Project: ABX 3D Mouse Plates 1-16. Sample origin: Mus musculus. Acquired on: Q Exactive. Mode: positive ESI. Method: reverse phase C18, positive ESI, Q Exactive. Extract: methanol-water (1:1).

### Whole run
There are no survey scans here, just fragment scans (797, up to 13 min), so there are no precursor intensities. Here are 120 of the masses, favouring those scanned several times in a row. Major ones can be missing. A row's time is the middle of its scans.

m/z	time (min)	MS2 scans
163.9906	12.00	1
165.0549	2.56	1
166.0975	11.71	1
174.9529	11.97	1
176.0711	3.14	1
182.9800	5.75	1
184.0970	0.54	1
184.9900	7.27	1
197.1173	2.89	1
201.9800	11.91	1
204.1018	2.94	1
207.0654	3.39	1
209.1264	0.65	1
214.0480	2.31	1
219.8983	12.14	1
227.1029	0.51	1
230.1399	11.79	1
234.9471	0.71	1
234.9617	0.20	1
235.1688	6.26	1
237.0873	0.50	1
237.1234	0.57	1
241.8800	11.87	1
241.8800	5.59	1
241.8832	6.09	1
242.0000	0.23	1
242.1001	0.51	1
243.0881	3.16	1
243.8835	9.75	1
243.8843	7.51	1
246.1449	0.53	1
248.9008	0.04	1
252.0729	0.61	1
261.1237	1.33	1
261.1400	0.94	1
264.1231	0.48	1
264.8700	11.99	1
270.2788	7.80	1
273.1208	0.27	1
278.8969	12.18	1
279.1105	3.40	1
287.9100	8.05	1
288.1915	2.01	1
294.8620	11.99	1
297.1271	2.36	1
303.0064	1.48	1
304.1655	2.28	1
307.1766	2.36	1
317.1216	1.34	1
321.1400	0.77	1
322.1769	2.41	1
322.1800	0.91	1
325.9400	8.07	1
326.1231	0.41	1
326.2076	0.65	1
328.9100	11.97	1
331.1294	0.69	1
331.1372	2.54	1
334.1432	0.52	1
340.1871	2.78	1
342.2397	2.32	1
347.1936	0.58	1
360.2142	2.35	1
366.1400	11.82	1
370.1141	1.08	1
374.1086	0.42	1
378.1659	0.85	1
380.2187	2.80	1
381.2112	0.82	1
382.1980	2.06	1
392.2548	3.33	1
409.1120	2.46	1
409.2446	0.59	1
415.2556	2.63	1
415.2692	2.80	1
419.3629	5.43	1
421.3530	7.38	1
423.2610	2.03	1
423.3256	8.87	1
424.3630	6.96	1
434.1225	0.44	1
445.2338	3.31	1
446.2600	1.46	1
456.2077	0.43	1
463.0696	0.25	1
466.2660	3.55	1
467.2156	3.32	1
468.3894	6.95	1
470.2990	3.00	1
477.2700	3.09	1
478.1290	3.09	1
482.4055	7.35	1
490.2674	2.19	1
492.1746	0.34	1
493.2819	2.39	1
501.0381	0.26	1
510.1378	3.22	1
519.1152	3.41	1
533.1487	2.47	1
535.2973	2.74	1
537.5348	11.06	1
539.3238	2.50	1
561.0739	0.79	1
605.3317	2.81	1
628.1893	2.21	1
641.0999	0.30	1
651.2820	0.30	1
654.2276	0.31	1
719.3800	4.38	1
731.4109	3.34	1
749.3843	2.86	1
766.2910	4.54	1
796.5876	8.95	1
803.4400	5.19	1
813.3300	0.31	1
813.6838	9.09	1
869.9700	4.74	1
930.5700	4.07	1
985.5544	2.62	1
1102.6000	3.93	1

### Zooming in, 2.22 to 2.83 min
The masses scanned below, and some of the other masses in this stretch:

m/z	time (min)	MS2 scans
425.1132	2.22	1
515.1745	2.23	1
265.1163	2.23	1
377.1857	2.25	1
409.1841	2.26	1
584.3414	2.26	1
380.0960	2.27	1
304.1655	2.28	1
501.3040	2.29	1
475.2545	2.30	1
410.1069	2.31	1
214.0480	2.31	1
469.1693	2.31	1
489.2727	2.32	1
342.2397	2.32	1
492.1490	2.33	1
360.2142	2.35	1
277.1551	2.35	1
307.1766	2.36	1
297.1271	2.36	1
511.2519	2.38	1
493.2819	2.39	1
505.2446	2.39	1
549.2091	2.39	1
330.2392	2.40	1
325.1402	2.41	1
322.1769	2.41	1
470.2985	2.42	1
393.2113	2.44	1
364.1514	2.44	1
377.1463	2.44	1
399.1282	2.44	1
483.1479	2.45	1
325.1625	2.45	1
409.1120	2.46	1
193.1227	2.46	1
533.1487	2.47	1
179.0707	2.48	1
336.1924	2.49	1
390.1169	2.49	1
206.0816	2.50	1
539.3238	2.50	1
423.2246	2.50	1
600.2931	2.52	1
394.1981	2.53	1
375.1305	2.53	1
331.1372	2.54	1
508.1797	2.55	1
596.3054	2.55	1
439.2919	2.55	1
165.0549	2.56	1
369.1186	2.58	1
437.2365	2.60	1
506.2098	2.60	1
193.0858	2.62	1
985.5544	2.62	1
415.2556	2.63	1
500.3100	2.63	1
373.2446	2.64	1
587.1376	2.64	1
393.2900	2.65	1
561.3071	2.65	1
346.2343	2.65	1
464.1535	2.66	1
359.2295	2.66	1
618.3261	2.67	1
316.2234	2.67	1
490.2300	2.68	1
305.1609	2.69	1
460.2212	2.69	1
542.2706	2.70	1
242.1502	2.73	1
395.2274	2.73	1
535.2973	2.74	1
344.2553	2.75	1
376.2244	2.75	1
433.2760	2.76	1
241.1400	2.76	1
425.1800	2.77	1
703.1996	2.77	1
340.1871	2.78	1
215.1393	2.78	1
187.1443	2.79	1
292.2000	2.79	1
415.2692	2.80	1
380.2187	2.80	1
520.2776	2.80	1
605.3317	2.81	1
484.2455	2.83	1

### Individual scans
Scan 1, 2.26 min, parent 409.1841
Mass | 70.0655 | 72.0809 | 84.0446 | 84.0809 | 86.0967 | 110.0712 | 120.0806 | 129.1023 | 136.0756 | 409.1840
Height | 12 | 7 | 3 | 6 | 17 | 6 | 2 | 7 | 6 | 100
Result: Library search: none. Candidate ion formulas, none certain: C17H25N6O6+ 0.11. By mass alone: 129.1023 C6H13N2O+, 120.0806 C8H10N+, 110.0712 C5H8N3+, 86.0967 C5H12N+, 84.0809 C5H10N+, 84.0446 C4H6NO+, 72.0809 C4H10N+, 70.0655 C4H8N+.

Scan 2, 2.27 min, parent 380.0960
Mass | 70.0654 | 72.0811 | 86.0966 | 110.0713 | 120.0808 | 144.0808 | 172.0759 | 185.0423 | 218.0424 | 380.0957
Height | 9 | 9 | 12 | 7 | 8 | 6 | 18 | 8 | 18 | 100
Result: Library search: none. No confident formula. Neutral losses: C6H10O5 to 218.0424. By mass alone: 144.0808 C10H10N+, 120.0808 C8H10N+, 110.0713 C5H8N3+, 86.0966 C5H12N+, 72.0811 C4H10N+, 70.0654 C4H8N+.

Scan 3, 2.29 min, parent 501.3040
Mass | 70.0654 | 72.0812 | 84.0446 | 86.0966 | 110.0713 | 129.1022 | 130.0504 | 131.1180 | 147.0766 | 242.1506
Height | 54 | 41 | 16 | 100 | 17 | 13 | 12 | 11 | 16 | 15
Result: Best ion formula, uncertain: C22H41N6O7+.
Peak formulas, by exact mass: 70.0654 C4H8N+ | 72.0812 C4H10N+ | 84.0446 C4H6NO+ | 86.0966 C5H12N+ | 110.0713 C5H8N3+ | 129.1022 C6H13N2O+ | 130.0504 C5H8NO3+ | 131.1180 C6H15N2O+ | 147.0766 C5H11N2O3+ | 242.1506 C11H20N3O3+

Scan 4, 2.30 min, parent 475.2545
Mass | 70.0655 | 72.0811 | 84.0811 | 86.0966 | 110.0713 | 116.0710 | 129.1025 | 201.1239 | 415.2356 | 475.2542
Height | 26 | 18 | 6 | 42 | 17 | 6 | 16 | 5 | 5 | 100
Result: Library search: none. No confident formula. By mass alone: 129.1025 C6H13N2O+, 116.0710 C5H10NO2+, 110.0713 C5H8N3+, 86.0966 C5H12N+, 84.0811 C5H10N+, 72.0811 C4H10N+, 70.0655 C4H8N+.

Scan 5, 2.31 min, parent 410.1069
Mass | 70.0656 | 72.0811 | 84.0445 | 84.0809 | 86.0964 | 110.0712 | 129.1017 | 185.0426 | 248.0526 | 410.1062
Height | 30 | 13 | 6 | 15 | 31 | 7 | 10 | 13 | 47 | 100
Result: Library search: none. Candidate ion formulas, none certain: C23H16N5OS+ 0.24. Neutral losses: C6H10O5 to 248.0526. By mass alone: 110.0712 C5H8N3+, 86.0964 C5H12N+, 84.0809 C5H10N+, 84.0445 C4H6NO+, 72.0811 C4H10N+, 70.0656 C4H8N+.

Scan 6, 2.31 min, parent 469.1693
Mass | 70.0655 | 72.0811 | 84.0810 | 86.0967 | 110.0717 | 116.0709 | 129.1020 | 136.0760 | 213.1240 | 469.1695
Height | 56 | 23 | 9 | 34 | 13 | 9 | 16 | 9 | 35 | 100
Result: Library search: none. No confident formula. By mass alone: 136.0760 C8H10NO+, 116.0709 C5H10NO2+, 86.0967 C5H12N+, 84.0810 C5H10N+, 72.0811 C4H10N+, 70.0655 C4H8N+.

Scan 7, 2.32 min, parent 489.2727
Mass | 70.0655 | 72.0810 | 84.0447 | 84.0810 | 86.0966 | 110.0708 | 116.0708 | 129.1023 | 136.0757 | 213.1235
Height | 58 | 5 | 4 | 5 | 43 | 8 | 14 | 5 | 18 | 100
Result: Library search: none. No confident formula. By mass alone: 129.1023 C6H13N2O+, 116.0708 C5H10NO2+, 110.0708 C5H8N3+, 86.0966 C5H12N+, 84.0810 C5H10N+, 72.0810 C4H10N+, 70.0655 C4H8N+.

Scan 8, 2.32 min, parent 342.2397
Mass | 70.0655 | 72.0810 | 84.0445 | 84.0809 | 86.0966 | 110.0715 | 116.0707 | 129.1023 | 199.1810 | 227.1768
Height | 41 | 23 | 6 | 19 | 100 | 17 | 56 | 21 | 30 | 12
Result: Tentatively Ile-Ile-Pro, CCC(C)C(N)C(=O)NC(C(=O)N1CCCC1C(=O)O)C(C)CC or a related isomer (C17H31N3O4, [M+H]+).
Peak formulas, by exact mass: 70.0655 C4H8N+ | 72.0810 C4H10N+ | 84.0445 C4H6NO+ | 84.0809 C5H10N+ | 86.0966 C5H12N+ | 110.0715 C5H8N3+ | 116.0707 C5H10NO2+ | 129.1023 C6H13N2O+ | 199.1810 C11H23N2O+ (loss of C6H9NO3) | 227.1768 C12H23N2O2+ (loss of C5H9NO2)
Ranked candidates for C17H31N3O4 [M+H]+: Ile-Ile-Pro, CCC(C)C(N)C(=O)NC(C(=O)N1CCCC1C(=O)O)C(C)CC 0.25 | Ile-Leu-Pro, CCC(C)C(N)C(=O)NC(CC(C)C)C(=O)N1CCCC1C(=O)O 0.08 | Leu-Ile-Pro, CCC(C)C(NC(=O)C(N)CC(C)C)C(=O)N1CCCC1C(=O)O 0.05 | Leu-Leu-Pro, CC(C)CC(N)C(=O)NC(CC(C)C)C(=O)N1CCCC1C(=O)O 0.05 | none of these 0.57

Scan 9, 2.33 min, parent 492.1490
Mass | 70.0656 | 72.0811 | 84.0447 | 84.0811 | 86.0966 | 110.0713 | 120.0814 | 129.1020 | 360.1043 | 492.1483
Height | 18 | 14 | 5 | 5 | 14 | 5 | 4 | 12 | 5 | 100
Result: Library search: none. No confident formula. By mass alone: 120.0814 C8H10N+, 110.0713 C5H8N3+, 86.0966 C5H12N+, 84.0811 C5H10N+, 84.0447 C4H6NO+, 72.0811 C4H10N+, 70.0656 C4H8N+.

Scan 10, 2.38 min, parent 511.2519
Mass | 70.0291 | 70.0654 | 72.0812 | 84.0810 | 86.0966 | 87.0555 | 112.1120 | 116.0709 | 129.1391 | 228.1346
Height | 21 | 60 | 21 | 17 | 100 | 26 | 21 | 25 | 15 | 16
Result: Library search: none. No confident formula. By mass alone: 129.1391 C7H17N2+, 116.0709 C5H10NO2+, 112.1120 C7H14N+, 87.0555 C3H7N2O+, 86.0966 C5H12N+, 84.0810 C5H10N+, 72.0812 C4H10N+, 70.0654 C4H8N+, 70.0291 C3H4NO+.

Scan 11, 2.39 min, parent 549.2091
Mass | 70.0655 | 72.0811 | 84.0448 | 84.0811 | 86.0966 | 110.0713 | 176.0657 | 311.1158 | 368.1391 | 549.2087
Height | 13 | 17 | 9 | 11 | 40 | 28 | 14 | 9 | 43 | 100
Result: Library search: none. No confident formula. By mass alone: 110.0713 C5H8N3+, 86.0966 C5H12N+, 84.0811 C5H10N+, 84.0448 C4H6NO+, 72.0811 C4H10N+, 70.0655 C4H8N+.

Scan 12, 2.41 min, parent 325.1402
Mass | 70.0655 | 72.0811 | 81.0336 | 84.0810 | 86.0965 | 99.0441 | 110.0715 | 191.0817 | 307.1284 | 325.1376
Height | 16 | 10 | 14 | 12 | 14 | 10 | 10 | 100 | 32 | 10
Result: [M+H]+ of C15H20N2O6, probably Quinoxalinedione + 2Methyl +, Cc1cc2[nH]c(=O)c(=O)n(CC(O)C(O)C(O)CO)c2cc1C. Likely class: Diazanaphthalenes.
Peak formulas, by exact mass: 70.0655 C4H8N+ | 72.0811 C4H10N+ | 81.0336 C5H5O+ | 84.0810 C5H10N+ | 86.0965 C5H12N+ | 99.0441 C5H7O2+ | 191.0817 C10H11N2O2+ (loss of C5H10O4) | 307.1284 C15H19N2O5+ (loss of H2O) | 325.1376 precursor
Ranked candidates for C15H20N2O6 [M+H]+: Quinoxalinedione + 2Methyl +, Cc1cc2[nH]c(=O)c(=O)n(CC(O)C(O)C(O)CO)c2cc1C 0.74 | none of these 0.26

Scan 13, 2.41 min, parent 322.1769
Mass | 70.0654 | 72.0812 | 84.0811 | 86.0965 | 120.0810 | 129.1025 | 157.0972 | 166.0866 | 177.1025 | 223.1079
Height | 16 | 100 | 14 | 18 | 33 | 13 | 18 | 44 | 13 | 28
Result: Tentatively Val-Gly-Phe, CC(C)C(N)C(=O)NCC(=O)NC(Cc1ccccc1)C(=O)O or a related isomer (C16H23N3O4, [M+H]+). Likely class: Polypeptides.
Peak formulas, by exact mass: 70.0654 C4H8N+ | 72.0812 C4H10N+ | 84.0811 C5H10N+ | 86.0965 C5H12N+ | 120.0810 C8H10N+ | 129.1025 C6H13N2O+ (loss of C10H11NO3) | 157.0972 C7H13N2O2+ (loss of C9H11NO2) | 166.0866 C9H12NO2+ (loss of C7H12N2O2) | 177.1025 C10H13N2O+ (loss of C6H11NO3) | 223.1079 C11H15N2O3+ (loss of C5H9NO)

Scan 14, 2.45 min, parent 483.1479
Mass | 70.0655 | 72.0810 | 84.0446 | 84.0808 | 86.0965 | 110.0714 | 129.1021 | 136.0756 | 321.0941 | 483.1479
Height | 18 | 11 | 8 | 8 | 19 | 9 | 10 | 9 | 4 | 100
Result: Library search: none. No confident formula. Neutral losses: C6H10O5 to 321.0941. By mass alone: 110.0714 C5H8N3+, 86.0965 C5H12N+, 84.0808 C5H10N+, 84.0446 C4H6NO+, 72.0810 C4H10N+, 70.0655 C4H8N+.

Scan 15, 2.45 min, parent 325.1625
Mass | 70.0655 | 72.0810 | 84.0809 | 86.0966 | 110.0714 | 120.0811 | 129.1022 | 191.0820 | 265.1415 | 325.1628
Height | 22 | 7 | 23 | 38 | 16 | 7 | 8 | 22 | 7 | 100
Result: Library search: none. Candidate ion formulas, none certain: C13H21N6O4+ 0.26. Neutral losses: C2H4O2 to 265.1415. By mass alone: 120.0811 C8H10N+, 110.0714 C5H8N3+, 86.0966 C5H12N+, 84.0809 C5H10N+, 72.0810 C4H10N+, 70.0655 C4H8N+.

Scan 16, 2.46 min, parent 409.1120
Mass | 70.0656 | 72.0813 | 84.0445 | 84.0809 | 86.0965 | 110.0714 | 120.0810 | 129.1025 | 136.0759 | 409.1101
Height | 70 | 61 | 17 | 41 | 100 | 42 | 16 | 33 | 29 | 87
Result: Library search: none. Candidate ion formulas, none certain: C18H18N4NaO6+ 0.11. By mass alone: 136.0759 C8H10NO+, 129.1025 C6H13N2O+, 120.0810 C8H10N+, 110.0714 C5H8N3+, 86.0965 C5H12N+, 84.0809 C5H10N+, 84.0445 C4H6NO+, 72.0813 C4H10N+, 70.0656 C4H8N+.

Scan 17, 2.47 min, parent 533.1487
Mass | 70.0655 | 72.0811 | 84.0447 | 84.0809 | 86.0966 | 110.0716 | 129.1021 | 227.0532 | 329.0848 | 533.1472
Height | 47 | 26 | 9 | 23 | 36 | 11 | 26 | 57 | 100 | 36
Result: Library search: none. No confident formula. By mass alone: 86.0966 C5H12N+, 84.0809 C5H10N+, 84.0447 C4H6NO+, 72.0811 C4H10N+, 70.0655 C4H8N+.

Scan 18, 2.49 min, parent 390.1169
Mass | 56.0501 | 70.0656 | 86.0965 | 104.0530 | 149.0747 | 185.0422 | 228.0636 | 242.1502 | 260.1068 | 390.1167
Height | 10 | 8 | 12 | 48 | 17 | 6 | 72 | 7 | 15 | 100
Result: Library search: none. No confident formula. Neutral losses: C6H10O5 to 228.0636. By mass alone: 86.0965 C5H12N+, 70.0656 C4H8N+, 56.0501 C3H6N+.

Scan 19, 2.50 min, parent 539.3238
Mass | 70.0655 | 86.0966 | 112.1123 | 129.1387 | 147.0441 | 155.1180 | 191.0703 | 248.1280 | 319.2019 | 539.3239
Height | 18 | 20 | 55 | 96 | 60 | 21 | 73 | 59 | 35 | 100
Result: Ion C30H43N4O5+, likely [M+H]+ of C30H42N4O5; structure open.
Peak formulas, by exact mass: 70.0655 C4H8N+ | 86.0966 C5H12N+ | 112.1123 C7H14N+ | 129.1387 C7H17N2+ | 147.0441 C9H7O2+ | 155.1180 C8H15N2O+ | 191.0703 C11H11O3+ | 248.1280 C14H18NO3+ | 319.2019 C18H27N2O3+ | 539.3239 precursor
Ranked candidates for C30H42N4O5 [M+H]+: COc1ccc(C=CC(=O)N2CCCCNCCCNC(c3ccc(O)cc3)CC(=O)NCCC2)cc1OC (in silico) 0.11 | none of these 0.89

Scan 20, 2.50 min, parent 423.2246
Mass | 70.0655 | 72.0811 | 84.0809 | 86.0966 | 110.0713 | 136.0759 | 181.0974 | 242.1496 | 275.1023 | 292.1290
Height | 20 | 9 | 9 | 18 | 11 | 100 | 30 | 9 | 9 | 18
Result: Tentatively Tyr-Gln-Leu, CC(C)CC(NC(=O)C(CCC(N)=O)NC(=O)C(N)Cc1ccc(O)cc1)C(=O)O or a related isomer (C20H30N4O6, [M+H]+). Likely class: Carboxylic acids and derivatives.
Peak formulas, by exact mass: 70.0655 C4H8N+ | 72.0811 C4H10N+ | 84.0809 C5H10N+ | 86.0966 C5H12N+ | 110.0713 C5H8N3+ | 136.0759 C8H10NO+ | 181.0974 C9H13N2O2+ | 242.1496 C11H20N3O3+ (loss of C9H11NO3) | 275.1023 C14H15N2O4+ (loss of C6H16N2O2) | 292.1290 C14H18N3O4+ (loss of C6H13NO2)
Ranked candidates for C20H30N4O6 [M+H]+: Tyr-Gln-Leu, CC(C)CC(NC(=O)C(CCC(N)=O)NC(=O)C(N)Cc1ccc(O)cc1)C(=O)O 0.34 | Tyr-Gln-Ile, CCC(C)C(NC(=O)C(CCC(N)=O)NC(=O)C(N)Cc1ccc(O)cc1)C(=O)O 0.11 | none of these 0.55

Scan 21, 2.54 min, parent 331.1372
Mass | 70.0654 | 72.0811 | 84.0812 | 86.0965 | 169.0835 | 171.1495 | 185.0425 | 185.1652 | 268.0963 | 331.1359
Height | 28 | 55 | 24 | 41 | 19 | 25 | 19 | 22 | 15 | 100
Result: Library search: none. No confident formula. Neutral losses: C6H10O5 to 169.0835. By mass alone: 86.0965 C5H12N+, 84.0812 C5H10N+, 72.0811 C4H10N+, 70.0654 C4H8N+.

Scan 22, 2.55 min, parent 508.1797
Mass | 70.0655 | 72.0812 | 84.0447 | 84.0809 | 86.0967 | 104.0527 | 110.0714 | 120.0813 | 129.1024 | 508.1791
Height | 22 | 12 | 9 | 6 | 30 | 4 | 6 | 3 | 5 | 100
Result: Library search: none. No confident formula. By mass alone: 129.1024 C6H13N2O+, 120.0813 C8H10N+, 110.0714 C5H8N3+, 86.0967 C5H12N+, 84.0809 C5H10N+, 84.0447 C4H6NO+, 72.0812 C4H10N+, 70.0655 C4H8N+.

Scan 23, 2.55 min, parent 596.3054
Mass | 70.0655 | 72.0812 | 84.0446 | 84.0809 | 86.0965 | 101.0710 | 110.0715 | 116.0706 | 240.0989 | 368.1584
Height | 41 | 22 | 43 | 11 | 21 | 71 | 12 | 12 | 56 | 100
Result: Best ion formula, uncertain: C26H42N7O9+. Another ion of the same compound would help confirm this.
Peak formulas, by exact mass: 70.0655 C4H8N+ | 72.0812 C4H10N+ | 84.0446 C4H6NO+ | 84.0809 C5H10N+ | 86.0965 C5H12N+ | 101.0710 C4H9N2O+ | 110.0715 C5H8N3+ | 116.0706 C5H10NO2+

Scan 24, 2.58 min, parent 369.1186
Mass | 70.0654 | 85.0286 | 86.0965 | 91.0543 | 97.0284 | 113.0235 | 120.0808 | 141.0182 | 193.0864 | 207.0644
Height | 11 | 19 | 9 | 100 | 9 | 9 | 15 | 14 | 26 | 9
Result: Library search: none. No confident formula. Neutral losses: C6H8O6 to 193.0864. By mass alone: 120.0808 C8H10N+, 113.0235 C5H5O3+, 91.0543 C7H7+, 86.0965 C5H12N+, 85.0286 C4H5O2+, 70.0654 C4H8N+.

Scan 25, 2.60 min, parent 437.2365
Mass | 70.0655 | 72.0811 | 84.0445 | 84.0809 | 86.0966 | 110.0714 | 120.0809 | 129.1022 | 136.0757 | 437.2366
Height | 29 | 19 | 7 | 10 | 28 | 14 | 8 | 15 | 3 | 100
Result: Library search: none. No confident formula. By mass alone: 120.0809 C8H10N+, 110.0714 C5H8N3+, 86.0966 C5H12N+, 84.0809 C5H10N+, 84.0445 C4H6NO+, 72.0811 C4H10N+, 70.0655 C4H8N+.

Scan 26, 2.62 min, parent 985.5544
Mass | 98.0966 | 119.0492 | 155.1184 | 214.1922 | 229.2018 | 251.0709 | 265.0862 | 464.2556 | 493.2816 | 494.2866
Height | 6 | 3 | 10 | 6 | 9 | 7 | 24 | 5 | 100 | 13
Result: Best ion formula, uncertain: C56H73N8O8+.
Peak formulas, by exact mass: 98.0966 C6H12N+ | 155.1184 C8H15N2O+ | 214.1922 C11H24N3O+ | 229.2018 C11H25N4O+ | 251.0709 C16H11O3+

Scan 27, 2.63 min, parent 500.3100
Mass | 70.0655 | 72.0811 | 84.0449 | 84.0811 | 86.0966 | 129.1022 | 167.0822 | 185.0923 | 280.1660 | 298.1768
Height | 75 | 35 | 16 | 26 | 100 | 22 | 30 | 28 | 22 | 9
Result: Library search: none. Candidate ion formulas, none certain: C26H43N3NaO5+ 0.08. By mass alone: 86.0966 C5H12N+, 84.0811 C5H10N+, 84.0449 C4H6NO+, 72.0811 C4H10N+, 70.0655 C4H8N+.

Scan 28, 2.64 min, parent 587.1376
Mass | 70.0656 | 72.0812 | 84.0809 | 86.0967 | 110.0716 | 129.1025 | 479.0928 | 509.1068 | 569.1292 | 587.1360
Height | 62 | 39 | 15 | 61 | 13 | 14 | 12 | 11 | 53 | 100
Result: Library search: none. No confident formula. Neutral losses: H2O to 569.1292. By mass alone: 129.1025 C6H13N2O+, 86.0967 C5H12N+, 84.0809 C5H10N+, 72.0812 C4H10N+, 70.0656 C4H8N+.

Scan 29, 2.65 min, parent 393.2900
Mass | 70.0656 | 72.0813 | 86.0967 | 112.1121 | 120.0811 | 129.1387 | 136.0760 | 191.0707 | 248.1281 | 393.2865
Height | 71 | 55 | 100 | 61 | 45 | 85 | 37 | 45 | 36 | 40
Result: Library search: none. Candidate ion formulas, none certain: C26H37N2O+ 0.43. By mass alone: 136.0760 C8H10NO+, 129.1387 C7H17N2+, 120.0811 C8H10N+, 112.1121 C7H14N+, 86.0967 C5H12N+, 72.0813 C4H10N+, 70.0656 C4H8N+.

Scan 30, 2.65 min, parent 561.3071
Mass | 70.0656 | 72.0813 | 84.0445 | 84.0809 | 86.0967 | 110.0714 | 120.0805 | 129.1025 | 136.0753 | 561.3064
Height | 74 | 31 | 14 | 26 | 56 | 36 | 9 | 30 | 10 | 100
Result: Best ion formula, uncertain: C30H42N4NaO5+. Another ion of the same compound would help confirm this.
Peak formulas, by exact mass: 70.0656 C4H8N+ | 72.0813 C4H10N+ | 84.0445 C4H6NO+ | 84.0809 C5H10N+ | 86.0967 C5H12N+ | 110.0714 C5H8N3+ | 120.0805 C8H10N+ | 129.1025 C6H13N2O+ | 136.0753 C8H10NO+ | 561.3064 precursor

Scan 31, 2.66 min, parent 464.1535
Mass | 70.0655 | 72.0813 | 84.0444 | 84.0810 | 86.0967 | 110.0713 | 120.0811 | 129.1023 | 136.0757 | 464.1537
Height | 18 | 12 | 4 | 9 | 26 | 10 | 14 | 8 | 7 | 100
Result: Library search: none. Candidate ion formulas, none certain: C21H23N5NaO6+ 0.29. By mass alone: 129.1023 C6H13N2O+, 120.0811 C8H10N+, 110.0713 C5H8N3+, 86.0967 C5H12N+, 84.0810 C5H10N+, 84.0444 C4H6NO+, 72.0813 C4H10N+, 70.0655 C4H8N+.

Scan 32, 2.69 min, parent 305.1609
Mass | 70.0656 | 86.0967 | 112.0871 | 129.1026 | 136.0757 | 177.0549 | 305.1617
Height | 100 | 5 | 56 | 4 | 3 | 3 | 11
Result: Best ion formula, uncertain: C15H21N4O3+.
Peak formulas, by exact mass: 70.0656 C4H8N+ | 86.0967 C5H12N+ | 112.0871 C5H10N3+ (loss of C10H11NO3) | 305.1617 precursor
Ranked candidates for C15H20N4O3 [M+H]+: COc1cc(C=CC(=O)NC2CCCN2C(=N)N)ccc1O (in silico) 0.13 | none of these 0.87

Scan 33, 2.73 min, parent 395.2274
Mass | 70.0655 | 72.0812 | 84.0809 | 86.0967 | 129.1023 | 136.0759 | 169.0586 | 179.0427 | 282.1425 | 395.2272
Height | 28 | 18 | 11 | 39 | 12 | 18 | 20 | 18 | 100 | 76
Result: Best ion formula, uncertain: C17H32N4NaO5+.
Peak formulas, by exact mass: 70.0655 C4H8N+ | 72.0812 C4H10N+ | 84.0809 C5H10N+ | 86.0967 C5H12N+ | 129.1023 C6H13N2O+ | 136.0759 C8H10NO+ | 169.0586 C5H10N2NaO3+ | 179.0427 C6H8N2NaO3+ | 282.1425 C11H21N3NaO4+ (loss of C6H11NO) | 395.2272 precursor

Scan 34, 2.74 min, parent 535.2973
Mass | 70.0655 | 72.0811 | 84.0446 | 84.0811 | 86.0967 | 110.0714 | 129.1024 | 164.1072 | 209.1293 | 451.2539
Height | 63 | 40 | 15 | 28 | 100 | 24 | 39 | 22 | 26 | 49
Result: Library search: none. Candidate ion formulas, none certain: C23H43N4O10+ 0.19. By mass alone: 164.1072 C10H14NO+, 129.1024 C6H13N2O+, 110.0714 C5H8N3+, 86.0967 C5H12N+, 84.0811 C5H10N+, 84.0446 C4H6NO+, 72.0811 C4H10N+, 70.0655 C4H8N+.

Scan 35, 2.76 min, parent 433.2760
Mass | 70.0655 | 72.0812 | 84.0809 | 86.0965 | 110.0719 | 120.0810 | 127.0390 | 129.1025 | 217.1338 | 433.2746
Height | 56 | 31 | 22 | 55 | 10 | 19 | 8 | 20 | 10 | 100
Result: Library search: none. No confident formula. By mass alone: 129.1025 C6H13N2O+, 127.0390 C6H7O3+, 120.0810 C8H10N+, 86.0965 C5H12N+, 84.0809 C5H10N+, 72.0812 C4H10N+, 70.0655 C4H8N+.

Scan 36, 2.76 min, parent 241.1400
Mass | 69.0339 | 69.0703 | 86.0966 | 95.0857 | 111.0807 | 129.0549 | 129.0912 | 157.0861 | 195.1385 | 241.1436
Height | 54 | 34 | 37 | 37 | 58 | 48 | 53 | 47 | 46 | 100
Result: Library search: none. Candidate ion formulas, none certain: C8H21N2O6+ 0.64. If right, neutral C8H20N2O6, [M+H]+. Under C8H21N2O6+: peaks explained: 129.0912 C7H13O2+, 129.0549 C6H9O3+, 111.0807 C7H11O+, 95.0857 C7H11+, 86.0966 C5H12N+, 69.0703 C5H9+, 69.0339 C4H5O+.

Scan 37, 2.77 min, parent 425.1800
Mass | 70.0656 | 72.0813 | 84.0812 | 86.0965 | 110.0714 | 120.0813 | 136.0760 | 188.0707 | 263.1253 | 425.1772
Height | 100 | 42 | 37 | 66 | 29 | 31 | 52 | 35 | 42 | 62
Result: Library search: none. Candidate ion formulas, none certain: C20H24F3N4O3+ 0.11. By mass alone: 136.0760 C8H10NO+, 120.0813 C8H10N+, 110.0714 C5H8N3+, 86.0965 C5H12N+, 84.0812 C5H10N+, 72.0813 C4H10N+, 70.0656 C4H8N+.

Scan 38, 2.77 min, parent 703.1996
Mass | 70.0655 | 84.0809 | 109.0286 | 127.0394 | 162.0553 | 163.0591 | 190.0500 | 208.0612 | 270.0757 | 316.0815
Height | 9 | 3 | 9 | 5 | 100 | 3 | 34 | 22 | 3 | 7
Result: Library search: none. Candidate ion formulas, none certain: C24H39N4O18S+ 0.84; C32H35N2O16+ 0.15. If right, neutral C24H38N4O18S, [M+H]+. Under C24H39N4O18S+: assigned ions: 208.0612 C10H10NO4+, 190.0500 C10H8NO3+, 162.0553 C9H8NO2+, 127.0394 C6H7O3+, 109.0286 C6H5O2+, 70.0655 C4H8N+.

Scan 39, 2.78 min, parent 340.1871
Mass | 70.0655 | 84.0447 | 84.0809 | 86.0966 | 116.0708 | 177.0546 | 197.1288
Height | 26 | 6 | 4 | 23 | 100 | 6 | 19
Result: Tentatively CCC(C)C(NC(=O)C1CCC(=O)N1)C(=O)N1CCCC1C(=O)O or a related isomer (C16H25N3O5, [M+H]+).
Peak formulas, by exact mass: 70.0655 C4H8N+ | 84.0447 C4H6NO+ | 84.0809 C5H10N+ | 86.0966 C5H12N+ | 116.0708 C5H10NO2+ | 177.0546 C10H9O3+ (loss of C6H17N3O2) | 197.1288 C10H17N2O2+ (loss of C6H9NO3)

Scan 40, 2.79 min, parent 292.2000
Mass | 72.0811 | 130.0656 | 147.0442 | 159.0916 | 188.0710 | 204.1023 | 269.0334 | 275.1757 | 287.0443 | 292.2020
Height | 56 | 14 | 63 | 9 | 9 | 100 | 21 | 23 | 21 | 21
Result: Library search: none. No confident formula. By mass alone: 159.0916 C10H11N2+, 72.0811 C4H10N+.

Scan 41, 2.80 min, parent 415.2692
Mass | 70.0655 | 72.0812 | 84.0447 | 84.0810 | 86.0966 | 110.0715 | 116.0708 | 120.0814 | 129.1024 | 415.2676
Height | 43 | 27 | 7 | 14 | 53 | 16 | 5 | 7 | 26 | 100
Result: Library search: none. No confident formula. By mass alone: 129.1024 C6H13N2O+, 120.0814 C8H10N+, 116.0708 C5H10NO2+, 110.0715 C5H8N3+, 86.0966 C5H12N+, 84.0810 C5H10N+, 84.0447 C4H6NO+, 72.0812 C4H10N+, 70.0655 C4H8N+.

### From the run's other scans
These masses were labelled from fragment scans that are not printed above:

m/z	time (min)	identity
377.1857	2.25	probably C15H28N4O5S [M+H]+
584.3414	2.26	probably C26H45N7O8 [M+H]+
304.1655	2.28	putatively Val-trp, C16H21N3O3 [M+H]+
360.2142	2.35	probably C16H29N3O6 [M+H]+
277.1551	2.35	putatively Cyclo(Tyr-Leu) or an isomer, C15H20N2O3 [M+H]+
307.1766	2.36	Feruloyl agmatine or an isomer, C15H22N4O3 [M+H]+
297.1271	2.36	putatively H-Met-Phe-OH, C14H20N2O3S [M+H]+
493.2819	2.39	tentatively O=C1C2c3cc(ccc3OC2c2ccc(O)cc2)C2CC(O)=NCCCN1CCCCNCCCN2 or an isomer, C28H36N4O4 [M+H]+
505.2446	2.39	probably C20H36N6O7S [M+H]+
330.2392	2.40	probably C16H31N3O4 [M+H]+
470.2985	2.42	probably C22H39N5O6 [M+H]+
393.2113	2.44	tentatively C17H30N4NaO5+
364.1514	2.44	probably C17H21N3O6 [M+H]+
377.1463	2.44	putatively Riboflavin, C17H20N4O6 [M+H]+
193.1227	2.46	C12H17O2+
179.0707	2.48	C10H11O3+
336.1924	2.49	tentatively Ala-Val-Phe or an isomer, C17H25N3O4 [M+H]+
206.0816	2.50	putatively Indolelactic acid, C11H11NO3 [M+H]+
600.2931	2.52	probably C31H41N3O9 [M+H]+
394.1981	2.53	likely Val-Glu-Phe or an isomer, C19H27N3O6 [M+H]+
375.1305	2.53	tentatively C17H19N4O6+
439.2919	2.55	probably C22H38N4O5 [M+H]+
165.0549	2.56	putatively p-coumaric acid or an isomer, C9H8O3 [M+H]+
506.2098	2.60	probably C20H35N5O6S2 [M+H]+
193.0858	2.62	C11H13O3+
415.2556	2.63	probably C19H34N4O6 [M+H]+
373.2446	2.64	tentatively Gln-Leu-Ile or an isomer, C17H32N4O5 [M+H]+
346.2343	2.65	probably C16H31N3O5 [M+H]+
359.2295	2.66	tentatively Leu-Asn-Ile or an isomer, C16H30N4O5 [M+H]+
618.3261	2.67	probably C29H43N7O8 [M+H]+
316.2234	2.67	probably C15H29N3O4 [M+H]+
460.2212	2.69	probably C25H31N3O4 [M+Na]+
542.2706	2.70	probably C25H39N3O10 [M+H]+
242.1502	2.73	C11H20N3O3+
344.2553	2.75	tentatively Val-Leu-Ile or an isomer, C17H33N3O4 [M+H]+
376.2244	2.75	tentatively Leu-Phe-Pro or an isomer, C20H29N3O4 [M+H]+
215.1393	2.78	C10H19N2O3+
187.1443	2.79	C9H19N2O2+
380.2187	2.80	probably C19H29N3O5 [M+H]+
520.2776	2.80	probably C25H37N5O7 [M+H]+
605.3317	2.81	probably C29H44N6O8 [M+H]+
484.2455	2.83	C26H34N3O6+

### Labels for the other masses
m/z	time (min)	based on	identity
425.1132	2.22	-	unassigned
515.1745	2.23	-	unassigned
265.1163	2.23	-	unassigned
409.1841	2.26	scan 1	unassigned
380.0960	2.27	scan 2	unassigned
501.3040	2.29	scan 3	tentatively C22H41N6O7+
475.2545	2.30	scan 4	unassigned
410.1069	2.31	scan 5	unassigned
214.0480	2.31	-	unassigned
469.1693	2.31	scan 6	unassigned
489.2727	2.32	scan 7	unassigned
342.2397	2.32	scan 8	tentatively Ile-Ile-Pro or an isomer, C17H31N3O4 [M+H]+
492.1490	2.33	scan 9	unassigned
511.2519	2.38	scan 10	unassigned
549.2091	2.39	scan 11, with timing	probably [M+2Na-H]+ of the molecule that gives 505.2446 (C20H36N6O7S)
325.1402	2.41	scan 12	likely Quinoxalinedione + 2Methyl +, C15H20N2O6 [M+H]+
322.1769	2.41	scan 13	tentatively Val-Gly-Phe or an isomer, C16H23N3O4 [M+H]+
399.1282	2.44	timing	probably [M+Na]+ of the molecule that gives 377.1463 (putatively Riboflavin)
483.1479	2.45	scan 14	unassigned
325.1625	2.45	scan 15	unassigned
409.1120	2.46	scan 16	unassigned
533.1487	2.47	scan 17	unassigned
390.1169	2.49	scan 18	unassigned
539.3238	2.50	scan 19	probably C30H42N4O5 [M+H]+
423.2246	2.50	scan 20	tentatively Tyr-Gln-Leu or an isomer, C20H30N4O6 [M+H]+
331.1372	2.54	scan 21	unassigned
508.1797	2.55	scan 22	unassigned
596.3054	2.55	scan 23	tentatively C26H42N7O9+
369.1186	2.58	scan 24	unassigned
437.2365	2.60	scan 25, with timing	probably [M+Na]+ of the molecule that gives 415.2556 (C19H34N4O6)
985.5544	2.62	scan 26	tentatively C56H73N8O8+
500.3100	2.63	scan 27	unassigned
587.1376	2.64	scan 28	unassigned
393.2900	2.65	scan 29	unassigned
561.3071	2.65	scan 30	tentatively C30H42N4NaO5+
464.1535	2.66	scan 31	unassigned
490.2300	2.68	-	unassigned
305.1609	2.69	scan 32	tentatively C15H21N4O3+
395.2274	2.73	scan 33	tentatively C17H32N4NaO5+
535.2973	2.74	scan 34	unassigned
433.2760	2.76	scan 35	unassigned
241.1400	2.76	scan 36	unassigned
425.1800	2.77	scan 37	unassigned
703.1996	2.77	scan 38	unassigned
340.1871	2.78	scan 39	tentatively CCC(C)C(NC(=O)C1CCC(=O)N1)C(=O)N1CCCC1C(=O)O or an isomer, C16H25N3O5 [M+H]+
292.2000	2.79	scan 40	unassigned
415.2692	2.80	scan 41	unassigned

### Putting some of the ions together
- At 2.39 min, 2 masses probably come from one molecule, C20H36N6O7S: 505.2446 [M+H]+ and 549.2091 [M+2Na-H]+.
- At 2.44 min, 2 masses probably come from one molecule, putatively Riboflavin (C17H20N4O6): 377.1463 [M+H]+ and 399.1282 [M+Na]+.
- At 2.63 min, 2 masses probably come from one molecule, C19H34N4O6: 415.2556 [M+H]+ and 437.2365 [M+Na]+.